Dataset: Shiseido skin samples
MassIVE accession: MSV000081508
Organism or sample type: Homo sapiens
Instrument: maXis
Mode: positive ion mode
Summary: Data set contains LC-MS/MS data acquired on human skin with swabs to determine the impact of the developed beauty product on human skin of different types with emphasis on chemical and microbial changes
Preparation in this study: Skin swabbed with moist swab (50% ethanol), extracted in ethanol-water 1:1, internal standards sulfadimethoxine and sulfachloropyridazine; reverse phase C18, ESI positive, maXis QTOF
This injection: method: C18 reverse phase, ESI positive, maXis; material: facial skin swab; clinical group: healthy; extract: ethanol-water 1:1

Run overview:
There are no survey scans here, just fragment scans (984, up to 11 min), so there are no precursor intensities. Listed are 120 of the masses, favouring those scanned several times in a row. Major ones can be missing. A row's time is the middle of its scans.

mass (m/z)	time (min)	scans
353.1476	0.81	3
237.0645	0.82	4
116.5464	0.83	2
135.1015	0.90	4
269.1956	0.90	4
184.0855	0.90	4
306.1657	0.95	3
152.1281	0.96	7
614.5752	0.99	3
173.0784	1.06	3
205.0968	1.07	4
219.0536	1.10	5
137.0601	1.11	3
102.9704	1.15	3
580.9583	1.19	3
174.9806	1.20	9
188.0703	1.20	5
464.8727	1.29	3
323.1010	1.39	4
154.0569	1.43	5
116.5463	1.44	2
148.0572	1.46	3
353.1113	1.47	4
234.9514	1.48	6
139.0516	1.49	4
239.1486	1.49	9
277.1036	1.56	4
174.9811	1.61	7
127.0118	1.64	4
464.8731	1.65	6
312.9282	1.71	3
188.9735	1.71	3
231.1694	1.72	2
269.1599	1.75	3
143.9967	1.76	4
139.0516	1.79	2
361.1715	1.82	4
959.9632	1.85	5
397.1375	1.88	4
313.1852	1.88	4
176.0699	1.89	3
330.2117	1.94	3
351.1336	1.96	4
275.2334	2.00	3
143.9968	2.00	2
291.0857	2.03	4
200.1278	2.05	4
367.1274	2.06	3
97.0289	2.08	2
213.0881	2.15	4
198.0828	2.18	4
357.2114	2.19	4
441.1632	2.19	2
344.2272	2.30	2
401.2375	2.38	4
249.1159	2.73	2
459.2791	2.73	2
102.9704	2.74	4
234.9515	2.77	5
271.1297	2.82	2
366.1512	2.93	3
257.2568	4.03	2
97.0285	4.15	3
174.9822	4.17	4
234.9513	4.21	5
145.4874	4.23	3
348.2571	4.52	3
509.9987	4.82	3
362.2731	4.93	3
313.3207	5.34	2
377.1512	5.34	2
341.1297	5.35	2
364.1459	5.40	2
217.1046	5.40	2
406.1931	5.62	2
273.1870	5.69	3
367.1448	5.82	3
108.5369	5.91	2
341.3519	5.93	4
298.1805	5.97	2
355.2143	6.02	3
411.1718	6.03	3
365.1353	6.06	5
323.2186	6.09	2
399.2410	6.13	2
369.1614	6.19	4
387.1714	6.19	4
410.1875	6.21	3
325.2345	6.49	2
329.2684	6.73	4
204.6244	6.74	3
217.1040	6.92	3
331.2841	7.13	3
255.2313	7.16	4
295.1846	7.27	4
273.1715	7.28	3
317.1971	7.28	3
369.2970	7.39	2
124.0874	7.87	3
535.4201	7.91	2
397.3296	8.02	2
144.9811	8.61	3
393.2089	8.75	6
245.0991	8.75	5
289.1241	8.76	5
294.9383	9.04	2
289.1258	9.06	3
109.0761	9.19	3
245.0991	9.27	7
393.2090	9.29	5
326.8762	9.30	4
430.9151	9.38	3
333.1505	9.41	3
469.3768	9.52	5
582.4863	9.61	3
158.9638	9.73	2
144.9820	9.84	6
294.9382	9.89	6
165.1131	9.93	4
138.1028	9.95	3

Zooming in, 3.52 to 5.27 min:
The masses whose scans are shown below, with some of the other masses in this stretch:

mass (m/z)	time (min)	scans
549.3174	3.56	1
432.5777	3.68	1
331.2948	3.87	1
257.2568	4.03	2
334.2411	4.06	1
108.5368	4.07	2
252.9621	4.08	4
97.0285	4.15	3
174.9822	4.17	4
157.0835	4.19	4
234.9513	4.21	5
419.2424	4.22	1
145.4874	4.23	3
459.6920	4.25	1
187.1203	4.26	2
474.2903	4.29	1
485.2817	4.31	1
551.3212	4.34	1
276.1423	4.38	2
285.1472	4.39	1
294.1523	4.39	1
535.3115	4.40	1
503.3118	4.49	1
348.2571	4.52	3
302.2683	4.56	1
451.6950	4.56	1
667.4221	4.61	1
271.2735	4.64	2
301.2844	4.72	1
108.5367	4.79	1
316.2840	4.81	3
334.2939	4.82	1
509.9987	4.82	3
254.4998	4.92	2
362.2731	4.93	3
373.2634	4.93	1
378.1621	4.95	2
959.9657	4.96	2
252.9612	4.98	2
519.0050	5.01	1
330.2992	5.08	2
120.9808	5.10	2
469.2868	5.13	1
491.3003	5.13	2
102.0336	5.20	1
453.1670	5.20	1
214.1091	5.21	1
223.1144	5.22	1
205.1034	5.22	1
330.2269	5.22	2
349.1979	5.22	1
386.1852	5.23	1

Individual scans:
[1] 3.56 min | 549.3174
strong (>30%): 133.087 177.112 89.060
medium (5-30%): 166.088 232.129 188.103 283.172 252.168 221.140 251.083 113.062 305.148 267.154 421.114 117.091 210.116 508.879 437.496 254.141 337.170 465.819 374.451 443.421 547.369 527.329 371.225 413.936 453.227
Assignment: Ion formula probably C23H49O14+. A better scan would help confirm this. Estimated probability 0.69.
Structure candidates for C23H48O14 [M+H]+, most likely first:
  OCCOCCOCCOCCOCCOC(CO)(CO)OCCOCCOCCOCCOCCO, p=0.25
  none of these, p=0.75
Assigned peaks:
  371.225 = C16H35O9+ loss of C7H14O5
  283.172 = C19H23O2+
  221.140 = C10H21O5+
  177.112 = C8H17O4+
  133.087 = C6H13O3+
  117.091 = C6H13O2+
  89.060 = C4H9O2+

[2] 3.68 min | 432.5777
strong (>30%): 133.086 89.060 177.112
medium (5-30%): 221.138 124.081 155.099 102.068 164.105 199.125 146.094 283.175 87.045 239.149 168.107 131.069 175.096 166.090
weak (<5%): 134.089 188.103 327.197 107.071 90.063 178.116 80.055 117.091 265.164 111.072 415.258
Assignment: Low-mass fragments fit 89.060 C4H9O2+, 87.045 C4H7O2+.

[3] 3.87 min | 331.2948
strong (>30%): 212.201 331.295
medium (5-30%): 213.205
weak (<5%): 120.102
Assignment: [M]+ of C18H39N2O3; best candidate, uncertain: CCCCCCCCCC(=O)NCCC[N+](C)(C)CC(O)CO. Estimated probability 0.51. Class: Fatty Acyls.
Structure candidates for C18H39N2O3 [M]+, most likely first:
  CCCCCCCCCC(=O)NCCC[N+](C)(C)CC(O)CO, p=0.51
  none of these, p=0.49
Assigned peaks:
  331.295 = precursor
  212.201 = C13H26NO+ loss of C5H13NO2

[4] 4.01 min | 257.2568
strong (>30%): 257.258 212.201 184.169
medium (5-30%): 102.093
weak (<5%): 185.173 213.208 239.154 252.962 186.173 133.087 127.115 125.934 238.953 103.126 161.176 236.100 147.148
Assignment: Ion formula probably C15H33N2O+. Estimated probability 0.67.
Assigned peaks:
  257.258 = precursor
  212.201 = C13H26NO+ loss of C2H7N
  184.169 = C11H22NO+ loss of C4H11N
  102.093 = C5H12NO+ loss of C10H21N

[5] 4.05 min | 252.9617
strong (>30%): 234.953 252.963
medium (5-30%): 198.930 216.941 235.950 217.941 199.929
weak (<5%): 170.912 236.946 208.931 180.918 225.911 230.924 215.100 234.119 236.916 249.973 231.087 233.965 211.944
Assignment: Likely inorganic or metal-containing ion. Estimated probability 0.80.

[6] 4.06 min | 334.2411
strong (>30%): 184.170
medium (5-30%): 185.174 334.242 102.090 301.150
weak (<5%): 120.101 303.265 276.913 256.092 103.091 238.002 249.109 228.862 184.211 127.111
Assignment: Formula candidates: C20H32NO3+, score 0.15.

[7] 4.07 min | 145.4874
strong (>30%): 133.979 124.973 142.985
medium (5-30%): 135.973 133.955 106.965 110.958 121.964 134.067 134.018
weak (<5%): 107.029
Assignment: Likely inorganic or metal-containing ion. Estimated probability 0.80.

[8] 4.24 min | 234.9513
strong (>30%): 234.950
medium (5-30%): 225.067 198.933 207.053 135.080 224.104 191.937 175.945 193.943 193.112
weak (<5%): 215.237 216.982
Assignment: Likely inorganic or metal-containing ion. A better scan would help confirm this. Estimated probability 0.78.

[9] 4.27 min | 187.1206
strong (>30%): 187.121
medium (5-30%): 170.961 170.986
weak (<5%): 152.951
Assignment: Ion formula C10H16N2Na+; adduct and structure open. This ion alone may not settle the call.

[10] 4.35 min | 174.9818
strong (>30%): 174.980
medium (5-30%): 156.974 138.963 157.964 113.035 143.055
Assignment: Likely inorganic or metal-containing ion. A better scan would help confirm this. Estimated probability 0.78.

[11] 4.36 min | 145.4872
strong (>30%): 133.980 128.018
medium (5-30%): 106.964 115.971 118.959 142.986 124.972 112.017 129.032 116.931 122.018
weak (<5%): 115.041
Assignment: Likely inorganic or metal-containing ion. Estimated probability 0.80.

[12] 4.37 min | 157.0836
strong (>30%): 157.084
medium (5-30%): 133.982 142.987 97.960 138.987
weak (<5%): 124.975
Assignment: Ion formula probably C6H14NaO3+. A better scan would help confirm this.

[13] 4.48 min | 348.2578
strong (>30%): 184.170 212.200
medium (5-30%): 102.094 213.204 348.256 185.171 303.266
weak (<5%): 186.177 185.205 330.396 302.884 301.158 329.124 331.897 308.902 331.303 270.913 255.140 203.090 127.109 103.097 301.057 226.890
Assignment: Formula candidates: C18H38NO3S+, score 0.09.

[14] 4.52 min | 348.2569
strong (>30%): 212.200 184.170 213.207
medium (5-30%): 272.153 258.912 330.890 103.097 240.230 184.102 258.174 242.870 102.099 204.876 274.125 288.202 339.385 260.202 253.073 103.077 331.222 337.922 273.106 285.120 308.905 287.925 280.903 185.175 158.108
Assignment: Low-mass fragments fit 103.097 C3H11N4+, 103.077 C5H11O2+. Formula candidates: C18H38NO3S+, score 0.22; C21H34NO3+, score 0.08.

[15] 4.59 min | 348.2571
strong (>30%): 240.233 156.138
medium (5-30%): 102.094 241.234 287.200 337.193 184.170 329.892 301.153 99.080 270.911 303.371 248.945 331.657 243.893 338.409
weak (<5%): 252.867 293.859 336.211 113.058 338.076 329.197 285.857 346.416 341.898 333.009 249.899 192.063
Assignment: Formula candidates: C21H34NO3+, score 0.09.

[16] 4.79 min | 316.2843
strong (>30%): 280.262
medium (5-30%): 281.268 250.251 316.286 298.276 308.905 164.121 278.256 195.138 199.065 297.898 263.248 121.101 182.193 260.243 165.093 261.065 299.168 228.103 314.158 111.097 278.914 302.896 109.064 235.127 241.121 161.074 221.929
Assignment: Ion formula probably C18H38NO3+. Estimated probability 0.87.
Assigned peaks:
  316.286 = precursor
  298.276 = C18H36NO2+ loss of H2O
  280.262 = C18H34NO+ loss of 2 H2O
  250.251 = C17H32N+
  121.101 = C9H13+
  109.064 = C7H9O+

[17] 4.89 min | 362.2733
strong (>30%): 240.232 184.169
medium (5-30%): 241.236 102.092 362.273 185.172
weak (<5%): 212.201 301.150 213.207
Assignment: Ion formula probably C18H37N2O5+. What was isolated is the M+1 isotope of that ion. Estimated probability 0.60.

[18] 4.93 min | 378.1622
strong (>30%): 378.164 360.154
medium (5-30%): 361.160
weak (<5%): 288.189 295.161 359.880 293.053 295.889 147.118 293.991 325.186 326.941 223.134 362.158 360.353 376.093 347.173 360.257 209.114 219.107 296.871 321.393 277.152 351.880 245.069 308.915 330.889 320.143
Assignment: [M+H]+ of C21H25ClFNO2; best candidate, uncertain: Reduced haloperidol, OC(CCCN1CCC(O)(c2ccc(Cl)cc2)CC1)c1ccc(F)cc1. Estimated probability 0.58.
Structure candidates for C21H25ClFNO2 [M+H]+, most likely first:
  Reduced haloperidol, OC(CCCN1CCC(O)(c2ccc(Cl)cc2)CC1)c1ccc(F)cc1, p=0.58
  none of these, p=0.42
Assigned peaks:
  378.164 = precursor
  360.154 = C21H24ClFNO+ loss of H2O
  320.143 = C18H23ClNO2+ loss of C3H3F
  295.161 = C18H25ClF+ loss of C3HNO2

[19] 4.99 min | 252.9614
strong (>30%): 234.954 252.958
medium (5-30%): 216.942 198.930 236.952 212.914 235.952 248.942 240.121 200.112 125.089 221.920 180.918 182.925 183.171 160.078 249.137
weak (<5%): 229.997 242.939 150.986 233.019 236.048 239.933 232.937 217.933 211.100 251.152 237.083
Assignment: Likely inorganic or metal-containing ion. Estimated probability 0.80.

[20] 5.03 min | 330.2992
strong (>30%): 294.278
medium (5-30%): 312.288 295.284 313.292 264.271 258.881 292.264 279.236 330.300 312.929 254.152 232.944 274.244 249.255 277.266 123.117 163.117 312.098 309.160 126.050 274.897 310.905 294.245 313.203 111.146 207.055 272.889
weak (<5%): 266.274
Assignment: Ion formula probably C19H40NO3+. Estimated probability 0.85.
Assigned peaks:
  330.300 = precursor
  312.288 = C19H38NO2+ loss of H2O
  294.278 = C19H36NO+ loss of 2 H2O
  264.271 = C18H34N+
  249.255 = C18H33+
  123.117 = C9H15+

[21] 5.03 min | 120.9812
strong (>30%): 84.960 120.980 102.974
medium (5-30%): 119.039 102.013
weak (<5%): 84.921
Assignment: Likely inorganic or metal-containing ion. A better scan would help confirm this. Estimated probability 0.66.

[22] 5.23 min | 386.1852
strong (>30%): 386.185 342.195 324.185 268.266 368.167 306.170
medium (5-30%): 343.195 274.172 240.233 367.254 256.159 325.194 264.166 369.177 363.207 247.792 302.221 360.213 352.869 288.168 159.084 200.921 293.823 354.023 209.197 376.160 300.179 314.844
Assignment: Neutral losses: CO2 to 342.195.

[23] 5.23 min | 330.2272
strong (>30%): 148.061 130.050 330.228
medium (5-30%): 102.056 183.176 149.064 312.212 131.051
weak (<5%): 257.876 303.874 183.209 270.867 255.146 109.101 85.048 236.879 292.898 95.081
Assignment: Likely glutamate dodecanoic acid, CCCCCCCCCCCC(=O)NC(CCC(=O)O)C(=O)O or a close isomer (C17H31NO5, [M+H]+). Estimated probability 0.87. Class: Carboxylic acids and derivatives.
Assigned peaks:
  330.228 = precursor
  183.176 = C12H23O+ loss of C5H9NO4
  148.061 = C5H10NO4+ loss of C12H22O
  130.050 = C5H8NO3+
  102.056 = C4H8NO2+

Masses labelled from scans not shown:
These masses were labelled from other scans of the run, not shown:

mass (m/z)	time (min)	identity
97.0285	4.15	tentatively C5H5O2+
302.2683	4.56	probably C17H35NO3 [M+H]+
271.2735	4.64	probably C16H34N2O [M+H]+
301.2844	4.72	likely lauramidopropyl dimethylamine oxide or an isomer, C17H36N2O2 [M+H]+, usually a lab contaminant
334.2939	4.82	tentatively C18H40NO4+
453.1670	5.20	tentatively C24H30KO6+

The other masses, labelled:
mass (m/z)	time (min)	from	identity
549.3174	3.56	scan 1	tentatively C23H49O14+
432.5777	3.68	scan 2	no label
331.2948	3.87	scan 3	tentatively CCCCCCCCCC(=O)NCCC[N+](C)(C)CC(O)CO, C18H39N2O3 [M]+, usually a lab contaminant
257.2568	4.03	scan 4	tentatively C15H33N2O+
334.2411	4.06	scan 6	no label
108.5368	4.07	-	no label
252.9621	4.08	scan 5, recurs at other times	probably an inorganic or metal-containing ion (perhaps background, or a peak's tail)
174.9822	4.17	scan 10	probably an inorganic or metal-containing ion
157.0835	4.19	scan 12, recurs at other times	tentatively C6H14NaO3+ (perhaps background, or a peak's tail)
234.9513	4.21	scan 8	probably an inorganic or metal-containing ion
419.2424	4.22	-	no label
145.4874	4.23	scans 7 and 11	probably an inorganic or metal-containing ion
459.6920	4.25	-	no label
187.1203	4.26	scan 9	probably C10H16N2Na+
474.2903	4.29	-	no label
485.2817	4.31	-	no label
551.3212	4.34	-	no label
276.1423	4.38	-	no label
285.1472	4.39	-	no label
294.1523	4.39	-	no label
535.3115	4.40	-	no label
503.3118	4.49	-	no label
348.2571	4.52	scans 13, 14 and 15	no label
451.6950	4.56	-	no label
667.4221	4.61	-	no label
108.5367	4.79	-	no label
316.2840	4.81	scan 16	tentatively C18H38NO3+
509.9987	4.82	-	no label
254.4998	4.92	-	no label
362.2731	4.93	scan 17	perhaps an isotope peak of C18H37N2O5+
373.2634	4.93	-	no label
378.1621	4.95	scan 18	tentatively Reduced haloperidol, C21H25ClFNO2 [M+H]+
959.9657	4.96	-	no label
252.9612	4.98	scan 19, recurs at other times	probably an inorganic or metal-containing ion (perhaps background, or a peak's tail)
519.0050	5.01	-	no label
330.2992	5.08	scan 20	tentatively C19H40NO3+
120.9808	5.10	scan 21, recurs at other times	probably an inorganic or metal-containing ion (perhaps background, or a peak's tail)
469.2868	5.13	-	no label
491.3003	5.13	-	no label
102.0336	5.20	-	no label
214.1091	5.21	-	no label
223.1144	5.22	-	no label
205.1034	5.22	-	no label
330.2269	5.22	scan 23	likely glutamate dodecanoic acid or an isomer, C17H31NO5 [M+H]+
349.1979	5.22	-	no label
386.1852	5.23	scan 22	no label